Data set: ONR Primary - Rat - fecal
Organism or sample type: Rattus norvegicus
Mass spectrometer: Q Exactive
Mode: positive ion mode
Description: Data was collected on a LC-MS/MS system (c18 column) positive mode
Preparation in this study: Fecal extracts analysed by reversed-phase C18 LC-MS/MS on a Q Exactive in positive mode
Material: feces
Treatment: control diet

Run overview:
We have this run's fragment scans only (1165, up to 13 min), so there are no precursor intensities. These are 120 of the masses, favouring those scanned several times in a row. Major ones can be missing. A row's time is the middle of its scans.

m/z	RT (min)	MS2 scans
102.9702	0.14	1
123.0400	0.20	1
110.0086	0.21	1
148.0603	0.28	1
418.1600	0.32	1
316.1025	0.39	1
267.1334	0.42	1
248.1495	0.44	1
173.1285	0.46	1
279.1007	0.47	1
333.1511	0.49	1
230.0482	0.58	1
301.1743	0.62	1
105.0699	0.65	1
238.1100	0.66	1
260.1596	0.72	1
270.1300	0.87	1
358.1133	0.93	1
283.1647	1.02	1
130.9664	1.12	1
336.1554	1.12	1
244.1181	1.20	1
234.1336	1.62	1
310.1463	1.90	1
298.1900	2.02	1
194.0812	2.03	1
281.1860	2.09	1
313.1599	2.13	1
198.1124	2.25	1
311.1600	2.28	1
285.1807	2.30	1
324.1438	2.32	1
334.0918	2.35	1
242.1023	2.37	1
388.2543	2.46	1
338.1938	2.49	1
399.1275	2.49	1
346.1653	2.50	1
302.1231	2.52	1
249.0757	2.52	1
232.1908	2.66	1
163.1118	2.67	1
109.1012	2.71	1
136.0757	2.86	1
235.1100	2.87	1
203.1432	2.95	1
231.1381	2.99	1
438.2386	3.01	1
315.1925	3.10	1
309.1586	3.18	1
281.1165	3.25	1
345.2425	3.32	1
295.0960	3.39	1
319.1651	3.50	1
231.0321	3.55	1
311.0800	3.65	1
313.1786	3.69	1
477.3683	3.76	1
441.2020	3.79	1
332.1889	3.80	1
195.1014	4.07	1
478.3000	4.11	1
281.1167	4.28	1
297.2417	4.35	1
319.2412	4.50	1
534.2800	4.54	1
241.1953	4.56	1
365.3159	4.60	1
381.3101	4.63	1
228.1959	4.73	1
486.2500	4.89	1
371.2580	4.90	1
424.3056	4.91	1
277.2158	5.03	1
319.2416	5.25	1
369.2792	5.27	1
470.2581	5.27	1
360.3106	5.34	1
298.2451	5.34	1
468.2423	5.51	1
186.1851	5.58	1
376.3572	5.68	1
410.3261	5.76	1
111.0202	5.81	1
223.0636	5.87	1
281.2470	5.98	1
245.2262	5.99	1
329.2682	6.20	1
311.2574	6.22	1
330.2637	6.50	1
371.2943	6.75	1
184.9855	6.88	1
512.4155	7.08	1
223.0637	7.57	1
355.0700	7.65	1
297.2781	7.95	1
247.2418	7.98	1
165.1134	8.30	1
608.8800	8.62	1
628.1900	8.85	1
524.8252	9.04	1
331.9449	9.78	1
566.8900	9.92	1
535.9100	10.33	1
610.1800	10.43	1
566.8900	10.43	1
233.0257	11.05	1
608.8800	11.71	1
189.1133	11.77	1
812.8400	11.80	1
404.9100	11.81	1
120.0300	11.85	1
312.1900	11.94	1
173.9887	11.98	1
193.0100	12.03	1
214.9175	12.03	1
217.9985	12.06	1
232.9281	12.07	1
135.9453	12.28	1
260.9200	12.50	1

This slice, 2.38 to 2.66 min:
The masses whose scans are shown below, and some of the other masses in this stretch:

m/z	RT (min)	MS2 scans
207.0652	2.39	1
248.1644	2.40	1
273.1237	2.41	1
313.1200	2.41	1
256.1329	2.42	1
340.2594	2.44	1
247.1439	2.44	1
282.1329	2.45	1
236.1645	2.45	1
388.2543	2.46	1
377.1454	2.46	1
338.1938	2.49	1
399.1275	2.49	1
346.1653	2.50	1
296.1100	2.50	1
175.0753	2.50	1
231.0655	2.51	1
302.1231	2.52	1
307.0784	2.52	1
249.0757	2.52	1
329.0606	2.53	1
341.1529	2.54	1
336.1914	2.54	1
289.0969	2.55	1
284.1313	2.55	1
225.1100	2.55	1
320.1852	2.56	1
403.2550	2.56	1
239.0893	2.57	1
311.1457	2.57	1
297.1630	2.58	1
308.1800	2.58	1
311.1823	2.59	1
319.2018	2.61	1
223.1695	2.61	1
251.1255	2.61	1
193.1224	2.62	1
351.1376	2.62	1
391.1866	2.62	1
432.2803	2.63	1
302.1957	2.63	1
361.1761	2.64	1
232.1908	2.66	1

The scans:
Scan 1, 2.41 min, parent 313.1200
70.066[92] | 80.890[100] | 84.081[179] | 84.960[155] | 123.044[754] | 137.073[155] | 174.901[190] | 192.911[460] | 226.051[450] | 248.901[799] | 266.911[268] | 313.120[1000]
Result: Small ions: 123.044 C7H7O2+, 84.081 C5H10N+, 70.066 C4H8N+. Often a marker: 84.081 (lysine or pipecolate immonium); isomers are possible.

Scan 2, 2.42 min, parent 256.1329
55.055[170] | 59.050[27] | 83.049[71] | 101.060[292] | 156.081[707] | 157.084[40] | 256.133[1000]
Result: Likely formula C16H18NO2 ([M]+, ion C16H18NO2+). (p = 0.95). Likely class: Pyridines and derivatives.
Peak assignments: m/z 55.055 C4H7+; m/z 83.049 C5H7O+; m/z 101.060 C5H9O2+; m/z 156.081 C11H10N+; m/z 256.133 precursor
Candidates for C16H18NO2 [M]+, with the chance of each: O=C(O)CCCC[n+]1ccc(-c2ccccc2)cc1 (in silico) 18%; O=C(O)CCCC[n+]1cccc(-c2ccccc2)c1 (in silico) 3%; not listed 79%

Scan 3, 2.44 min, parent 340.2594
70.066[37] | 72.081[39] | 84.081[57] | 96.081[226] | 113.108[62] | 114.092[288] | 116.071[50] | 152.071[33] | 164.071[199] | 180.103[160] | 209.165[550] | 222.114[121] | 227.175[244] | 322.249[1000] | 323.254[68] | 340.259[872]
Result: Likely O=C1CCCCCNC(=O)CCCCCNC(=O)CCCCCN1 (C18H33N3O3, [M+H]+). (p = 0.72). Likely class: Lactams.
Peak assignments: m/z 84.081 C5H10N+; m/z 96.081 C6H10N+; m/z 113.108 C6H13N2+; m/z 114.092 C6H12NO+; m/z 116.071 C5H10NO2+; m/z 164.071 C9H10NO2+; m/z 180.103 C10H14NO2+; m/z 209.165 C12H21N2O+; m/z 227.175 C12H23N2O2+; m/z 322.249 C18H32N3O2+ (loss of H2O); m/z 340.259 precursor
Candidates for C18H33N3O3 [M+H]+, with the chance of each: O=C1CCCCCNC(=O)CCCCCNC(=O)CCCCCN1 72%; not listed 28%

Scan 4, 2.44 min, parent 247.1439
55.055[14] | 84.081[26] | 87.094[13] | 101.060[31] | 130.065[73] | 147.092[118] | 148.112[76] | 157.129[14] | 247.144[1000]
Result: The ion is C14H19N2O2+. (p = 0.97).
Peak assignments: m/z 55.055 C4H7+; m/z 84.081 C5H10N+; m/z 101.060 C5H9O2+; m/z 130.065 C9H8N+; m/z 147.092 C9H11N2+; m/z 148.112 C10H14N+ (loss of C4H5NO2); m/z 247.144 precursor

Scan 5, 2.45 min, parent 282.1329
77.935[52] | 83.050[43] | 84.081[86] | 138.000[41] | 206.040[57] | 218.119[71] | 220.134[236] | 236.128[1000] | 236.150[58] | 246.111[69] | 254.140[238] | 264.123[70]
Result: Tentative composition C14H20NO5+. (p = 0.60).
Peak assignments: m/z 83.050 C5H7O+; m/z 84.081 C5H10N+; m/z 218.119 C13H16NO2+ (loss of CH2O2 + H2O); m/z 220.134 C13H18NO2+ (loss of CH2O3); m/z 236.128 C13H18NO3+ (loss of CH2O2); m/z 254.140 C13H20NO4+ (loss of CO); m/z 264.123 C14H18NO4+ (loss of H2O)

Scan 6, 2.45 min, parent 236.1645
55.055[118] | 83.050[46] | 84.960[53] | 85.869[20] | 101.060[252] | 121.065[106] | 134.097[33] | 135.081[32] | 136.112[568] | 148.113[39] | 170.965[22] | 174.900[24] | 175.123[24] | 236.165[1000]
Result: The ion is C14H22NO2+. (p = 1.00).
Peak assignments: m/z 55.055 C4H7+; m/z 83.050 C5H7O+; m/z 101.060 C5H9O2+; m/z 121.065 C8H9O+; m/z 134.097 C9H12N+; m/z 135.081 C9H11O+; m/z 136.112 C9H14N+; m/z 148.113 C10H14N+ (loss of C4H8O2); m/z 236.165 precursor

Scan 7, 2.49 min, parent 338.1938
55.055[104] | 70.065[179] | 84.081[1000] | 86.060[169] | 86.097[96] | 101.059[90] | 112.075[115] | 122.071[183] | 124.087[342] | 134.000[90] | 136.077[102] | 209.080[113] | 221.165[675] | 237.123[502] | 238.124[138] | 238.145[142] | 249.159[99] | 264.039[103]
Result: Small ions: 124.087 C6H10N3+, 122.071 C6H8N3+, 86.097 C5H12N+, 86.060 C4H8NO+, 84.081 C5H10N+, 70.065 C4H8N+, 55.055 C4H7+. Often a marker: 84.081 (lysine or pipecolate immonium), 70.065 (proline immonium); isomers are possible.

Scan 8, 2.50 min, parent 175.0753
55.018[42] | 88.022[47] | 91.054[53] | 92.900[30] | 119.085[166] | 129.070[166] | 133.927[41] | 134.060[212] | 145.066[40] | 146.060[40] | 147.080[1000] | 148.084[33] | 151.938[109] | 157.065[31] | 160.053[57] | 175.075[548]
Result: The ion is C11H11O2+. (p = 1.00).
Peak assignments: m/z 55.018 C3H3O+; m/z 91.054 C7H7+ (loss of C4H4O2); m/z 119.085 C9H11+ (loss of C2O2); m/z 129.070 C10H9+ (loss of CH2O2); m/z 145.066 C10H9O+ (loss of CH2O); m/z 147.080 C10H11O+ (loss of CO); m/z 175.075 precursor

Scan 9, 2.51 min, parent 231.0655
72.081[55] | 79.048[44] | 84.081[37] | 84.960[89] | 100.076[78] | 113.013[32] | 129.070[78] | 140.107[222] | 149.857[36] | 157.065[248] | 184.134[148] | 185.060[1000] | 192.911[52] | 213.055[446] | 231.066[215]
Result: The ion is C13H11O4+. (p = 0.98).
Peak assignments: m/z 129.070 C10H9+; m/z 157.065 C11H9O+ (loss of C2H2O3); m/z 185.060 C12H9O2+ (loss of CH2O2); m/z 213.055 C13H9O3+ (loss of H2O); m/z 231.066 precursor
Candidates for C13H10O4 [M+H]+, with the chance of each: 3-hydroxy-3,4-dihydro-2H-benzo[h]chromene-5,6-dione, O=C1C(=O)c2ccccc2C2=C1CC(O)CO2 9%; CC1COC2=C1C(=O)C(=O)c1c(O)cccc12 6%; Nocardione A, CC1CC2=C(O1)c1cccc(O)c1C(=O)C2=O 5%; not listed 80%

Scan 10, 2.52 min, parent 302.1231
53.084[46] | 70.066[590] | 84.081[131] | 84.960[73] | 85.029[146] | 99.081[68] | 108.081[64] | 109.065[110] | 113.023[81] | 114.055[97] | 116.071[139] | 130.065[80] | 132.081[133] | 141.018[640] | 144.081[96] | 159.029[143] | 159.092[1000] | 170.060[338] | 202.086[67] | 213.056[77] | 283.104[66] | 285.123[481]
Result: Tentative composition C13H20NO7+. This ion alone may not settle the call. (p = 0.75).
Peak assignments: m/z 85.029 C4H5O2+; m/z 99.081 C6H11O+; m/z 109.065 C7H9O+; m/z 113.023 C5H5O3+; m/z 141.018 C6H5O4+; m/z 159.029 C6H7O5+; m/z 170.060 C11H8NO+; m/z 202.086 C12H12NO2+; m/z 213.056 C13H9O3+

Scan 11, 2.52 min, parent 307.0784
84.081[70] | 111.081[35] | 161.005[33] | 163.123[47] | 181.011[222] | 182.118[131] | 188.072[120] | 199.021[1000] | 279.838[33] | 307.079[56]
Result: Likely formula C13H16O7 ([M+Na]+, ion C13H16NaO7+). (p = 0.73). Likely class: Organooxygen compounds.
Peak assignments: m/z 181.011 C6H6NaO5+; m/z 199.021 C6H8NaO6+; m/z 307.079 precursor
Candidates for C13H16O7 [M+Na]+, with the chance of each: P-cresol glucuronide, Cc1ccc(OC2OC(C(=O)O)C(O)C(O)C2O)cc1 42%; 3,4,5-trihydroxy-6-(3-methylphenoxy)oxane-2-carboxylic acid, Cc1cccc(OC2OC(C(=O)O)C(O)C(O)C2O)c1 (in silico) 3%; not listed 55%

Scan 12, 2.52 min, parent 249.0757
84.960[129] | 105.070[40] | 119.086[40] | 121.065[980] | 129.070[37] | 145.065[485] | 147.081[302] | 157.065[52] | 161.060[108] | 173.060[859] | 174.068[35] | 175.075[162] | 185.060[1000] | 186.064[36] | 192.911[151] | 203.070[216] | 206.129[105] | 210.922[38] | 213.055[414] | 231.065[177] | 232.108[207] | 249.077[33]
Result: The ion is C13H13O5+. (p = 0.99).
Peak assignments: m/z 105.070 C8H9+; m/z 119.086 C9H11+; m/z 121.065 C8H9O+; m/z 145.065 C10H9O+; m/z 147.081 C10H11O+; m/z 157.065 C11H9O+ (loss of C2H4O4); m/z 161.060 C10H9O2+ (loss of C3H4O3); m/z 173.060 C11H9O2+ (loss of C2H4O3); m/z 175.075 C11H11O2+ (loss of C2H2O3); m/z 185.060 C12H9O2+ (loss of CH2O2 + H2O); m/z 203.070 C12H11O3+ (loss of CH2O2); m/z 213.055 C13H9O3+ (loss of 2 H2O); m/z 231.065 C13H11O4+ (loss of H2O); m/z 249.077 precursor

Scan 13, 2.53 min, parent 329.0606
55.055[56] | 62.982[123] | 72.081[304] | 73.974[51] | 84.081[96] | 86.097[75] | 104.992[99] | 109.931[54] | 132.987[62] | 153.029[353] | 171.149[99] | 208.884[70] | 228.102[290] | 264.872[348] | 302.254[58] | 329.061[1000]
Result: Comes out with scan 11, and together they fit one molecule, C13H16O7, as [M+Na]+ there and [M+2Na-H]+ here. Going by this scan only: Precursor loses C6H8O6 to 153.029. Small ions: 153.029 C6H5N2O3+, 86.097 C5H12N+, 84.081 C5H10N+, 72.081 C4H10N+, 55.055 C4H7+. Often a marker: 86.097 (leucine or isoleucine immonium), 84.081 (lysine or pipecolate immonium); isomers are possible.

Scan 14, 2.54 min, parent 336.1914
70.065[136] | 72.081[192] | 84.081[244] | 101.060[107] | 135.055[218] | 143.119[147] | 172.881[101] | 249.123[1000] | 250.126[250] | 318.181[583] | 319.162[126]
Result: The ion is C17H26N3O4+. (p = 0.97).
Peak assignments: m/z 70.065 C4H8N+; m/z 72.081 C4H10N+; m/z 84.081 C5H10N+; m/z 101.060 C5H9O2+; m/z 135.055 C7H7N2O+; m/z 143.119 C7H15N2O+; m/z 249.123 C13H17N2O3+ (loss of C4H9NO); m/z 318.181 C17H24N3O3+ (loss of H2O)

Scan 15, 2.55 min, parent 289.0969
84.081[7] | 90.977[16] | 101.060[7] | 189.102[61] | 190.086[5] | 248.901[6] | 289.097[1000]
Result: Small ions: 101.060 C5H9O2+, 84.081 C5H10N+.

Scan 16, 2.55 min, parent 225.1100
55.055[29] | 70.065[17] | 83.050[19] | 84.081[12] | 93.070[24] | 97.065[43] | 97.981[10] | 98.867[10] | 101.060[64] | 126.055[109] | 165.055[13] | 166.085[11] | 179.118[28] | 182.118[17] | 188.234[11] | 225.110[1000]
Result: Small ions: 101.060 C5H9O2+, 97.065 C6H9O+, 84.081 C5H10N+, 83.050 C5H7O+, 70.065 C4H8N+, 55.055 C4H7+. Often a marker: 70.065 (proline immonium); isomers are possible.

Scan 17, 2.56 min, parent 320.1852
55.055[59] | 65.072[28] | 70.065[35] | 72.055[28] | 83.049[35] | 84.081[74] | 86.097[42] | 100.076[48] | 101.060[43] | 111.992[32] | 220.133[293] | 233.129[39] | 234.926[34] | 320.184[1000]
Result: The ion is C18H26NO4+. (p = 0.98).
Peak assignments: m/z 55.055 C4H7+; m/z 70.065 C4H8N+; m/z 83.049 C5H7O+; m/z 84.081 C5H10N+; m/z 86.097 C5H12N+; m/z 100.076 C5H10NO+; m/z 101.060 C5H9O2+; m/z 220.133 C13H18NO2+; m/z 320.184 precursor

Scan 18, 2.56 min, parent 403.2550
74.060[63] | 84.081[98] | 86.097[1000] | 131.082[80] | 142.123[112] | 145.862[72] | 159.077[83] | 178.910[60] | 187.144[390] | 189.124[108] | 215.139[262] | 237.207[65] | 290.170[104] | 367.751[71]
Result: Likely formula C18H34N4O6 ([M+H]+, ion C18H35N4O6+). (p = 0.96). Likely class: Polypeptides.
Peak assignments: m/z 74.060 C3H8NO+; m/z 84.081 C5H10N+; m/z 86.097 C5H12N+; m/z 131.082 C5H11N2O2+; m/z 142.123 C8H16NO+; m/z 159.077 C6H11N2O3+; m/z 187.144 C9H19N2O2+; m/z 189.124 C8H17N2O3+; m/z 215.139 C10H19N2O3+; m/z 237.207 C13H25N4+; m/z 290.170 C12H24N3O5+

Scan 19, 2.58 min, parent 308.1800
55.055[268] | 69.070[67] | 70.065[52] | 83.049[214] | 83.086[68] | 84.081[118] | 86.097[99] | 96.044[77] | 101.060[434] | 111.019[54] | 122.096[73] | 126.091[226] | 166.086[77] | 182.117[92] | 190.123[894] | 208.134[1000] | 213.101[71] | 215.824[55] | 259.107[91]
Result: Small ions: 126.091 C7H12NO+, 122.096 C8H12N+, 101.060 C5H9O2+, 96.044 C5H6NO+, 86.097 C5H12N+, 84.081 C5H10N+, 83.086 C6H11+, 83.049 C5H7O+, 70.065 C4H8N+, 69.070 C5H9+, 55.055 C4H7+.

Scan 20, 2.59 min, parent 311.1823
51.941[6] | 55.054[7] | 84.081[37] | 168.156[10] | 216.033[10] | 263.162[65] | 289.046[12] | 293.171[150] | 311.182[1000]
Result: Small ions: 84.081 C5H10N+. Often a marker: 84.081 (lysine or pipecolate immonium); isomers are possible.

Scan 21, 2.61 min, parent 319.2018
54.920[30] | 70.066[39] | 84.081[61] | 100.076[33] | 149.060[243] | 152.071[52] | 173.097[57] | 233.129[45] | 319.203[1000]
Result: Tentative composition C18H27N2O3+. This scan alone may not settle the call. (p = 0.71).
Peak assignments: m/z 70.066 C4H8N+; m/z 84.081 C5H10N+; m/z 100.076 C5H10NO+; m/z 149.060 C9H9O2+; m/z 152.071 C8H10NO2+; m/z 173.097 C12H13O+; m/z 233.129 C13H17N2O2+ (loss of C5H10O); m/z 319.203 precursor

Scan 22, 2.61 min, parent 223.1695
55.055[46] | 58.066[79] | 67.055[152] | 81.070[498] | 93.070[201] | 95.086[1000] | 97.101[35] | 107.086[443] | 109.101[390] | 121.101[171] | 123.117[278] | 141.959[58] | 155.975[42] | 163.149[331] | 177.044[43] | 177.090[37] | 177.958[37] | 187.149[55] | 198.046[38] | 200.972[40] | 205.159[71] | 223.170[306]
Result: The ion is C14H23O2+. (p = 0.99).
Peak assignments: m/z 55.055 C4H7+; m/z 67.055 C5H7+; m/z 81.070 C6H9+; m/z 93.070 C7H9+; m/z 95.086 C7H11+; m/z 107.086 C8H11+; m/z 109.101 C8H13+; m/z 121.101 C9H13+; m/z 123.117 C9H15+; m/z 163.149 C12H19+ (loss of C2H4O2); m/z 187.149 C14H19+ (loss of 2 H2O); m/z 205.159 C14H21O+ (loss of H2O); m/z 223.170 precursor

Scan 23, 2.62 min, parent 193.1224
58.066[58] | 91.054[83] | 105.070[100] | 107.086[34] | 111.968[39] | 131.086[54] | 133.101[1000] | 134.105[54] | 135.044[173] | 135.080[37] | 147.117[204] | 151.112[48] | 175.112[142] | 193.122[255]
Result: The ion is C12H17O2+. (p = 1.00).
Peak assignments: m/z 91.054 C7H7+; m/z 105.070 C8H9+ (loss of C4H8O2); m/z 131.086 C10H11+ (loss of C2H6O2); m/z 133.101 C10H13+ (loss of C2H4O2); m/z 135.044 C8H7O2+ (loss of C4H10); m/z 147.117 C11H15+ (loss of CH2O2); m/z 151.112 C10H15O+ (loss of C2H2O); m/z 175.112 C12H15O+ (loss of H2O); m/z 193.122 precursor

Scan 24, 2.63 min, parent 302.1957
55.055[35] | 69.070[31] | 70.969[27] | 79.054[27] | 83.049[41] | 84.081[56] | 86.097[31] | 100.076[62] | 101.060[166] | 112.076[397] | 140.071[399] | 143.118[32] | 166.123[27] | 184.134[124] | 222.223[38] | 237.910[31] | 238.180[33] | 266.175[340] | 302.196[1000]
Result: Likely formula C15H27NO5 ([M+H]+, ion C15H28NO5+). (p = 0.92).
Peak assignments: m/z 55.055 C4H7+; m/z 69.070 C5H9+; m/z 79.054 C6H7+; m/z 83.049 C5H7O+; m/z 84.081 C5H10N+; m/z 86.097 C5H12N+; m/z 100.076 C5H10NO+; m/z 101.060 C5H9O2+; m/z 112.076 C6H10NO+; m/z 140.071 C7H10NO2+; m/z 166.123 C10H16NO+; m/z 184.134 C10H18NO2+; m/z 238.180 C14H24NO2+ (loss of CH2O2 + H2O); m/z 266.175 C15H24NO3+ (loss of 2 H2O); m/z 302.196 precursor

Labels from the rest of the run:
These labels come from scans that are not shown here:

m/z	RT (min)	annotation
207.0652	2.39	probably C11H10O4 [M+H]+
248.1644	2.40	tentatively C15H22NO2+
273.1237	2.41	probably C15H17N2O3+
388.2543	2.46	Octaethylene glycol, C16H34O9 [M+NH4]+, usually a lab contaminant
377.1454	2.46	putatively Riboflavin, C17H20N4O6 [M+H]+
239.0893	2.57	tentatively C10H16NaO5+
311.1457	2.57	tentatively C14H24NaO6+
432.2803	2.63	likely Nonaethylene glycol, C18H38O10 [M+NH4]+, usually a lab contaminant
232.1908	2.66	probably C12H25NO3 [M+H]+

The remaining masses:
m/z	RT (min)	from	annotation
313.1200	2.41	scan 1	unknown
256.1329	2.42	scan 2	probably C16H18NO2 [M]+
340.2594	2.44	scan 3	likely O=C1CCCCCNC(=O)CCCCCNC(=O)CCCCCN1, C18H33N3O3 [M+H]+, usually a lab contaminant
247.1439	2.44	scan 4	C14H19N2O2+
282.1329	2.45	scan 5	tentatively C14H20NO5+
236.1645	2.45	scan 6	C14H22NO2+
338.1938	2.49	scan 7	unknown
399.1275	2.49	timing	probably [M+Na]+ of the molecule that gives 377.1454 (putatively Riboflavin)
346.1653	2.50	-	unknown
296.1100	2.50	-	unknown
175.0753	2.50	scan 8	C11H11O2+
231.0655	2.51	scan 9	C13H11O4+
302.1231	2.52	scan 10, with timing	probably [M+NH4]+ of the molecule that gives 307.0784 (C13H16O7)
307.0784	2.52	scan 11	probably C13H16O7 [M+Na]+
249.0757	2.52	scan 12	C13H13O5+
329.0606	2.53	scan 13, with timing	probably [M+2Na-H]+ of the molecule that gives 307.0784 (C13H16O7)
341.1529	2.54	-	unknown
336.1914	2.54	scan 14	C17H26N3O4+
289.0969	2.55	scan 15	unknown
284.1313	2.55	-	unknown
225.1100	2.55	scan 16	unknown
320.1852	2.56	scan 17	C18H26NO4+
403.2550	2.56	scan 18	probably C18H34N4O6 [M+H]+
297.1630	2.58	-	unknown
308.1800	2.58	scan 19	unknown
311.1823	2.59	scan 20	unknown
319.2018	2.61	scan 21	tentatively C18H27N2O3+
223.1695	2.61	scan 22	C14H23O2+
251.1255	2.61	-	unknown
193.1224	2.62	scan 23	C12H17O2+
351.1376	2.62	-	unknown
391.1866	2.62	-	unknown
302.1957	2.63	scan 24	probably C15H27NO5 [M+H]+
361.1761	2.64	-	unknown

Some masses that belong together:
- At 2.46 min, 2 masses probably come from one molecule, putatively Riboflavin (C17H20N4O6): 377.1454 [M+H]+ and 399.1275 [M+Na]+.
- At 2.52 min, 3 masses probably come from one molecule, C13H16O7: 307.0784 [M+Na]+, 302.1231 [M+NH4]+ and 329.0606 [M+2Na-H]+.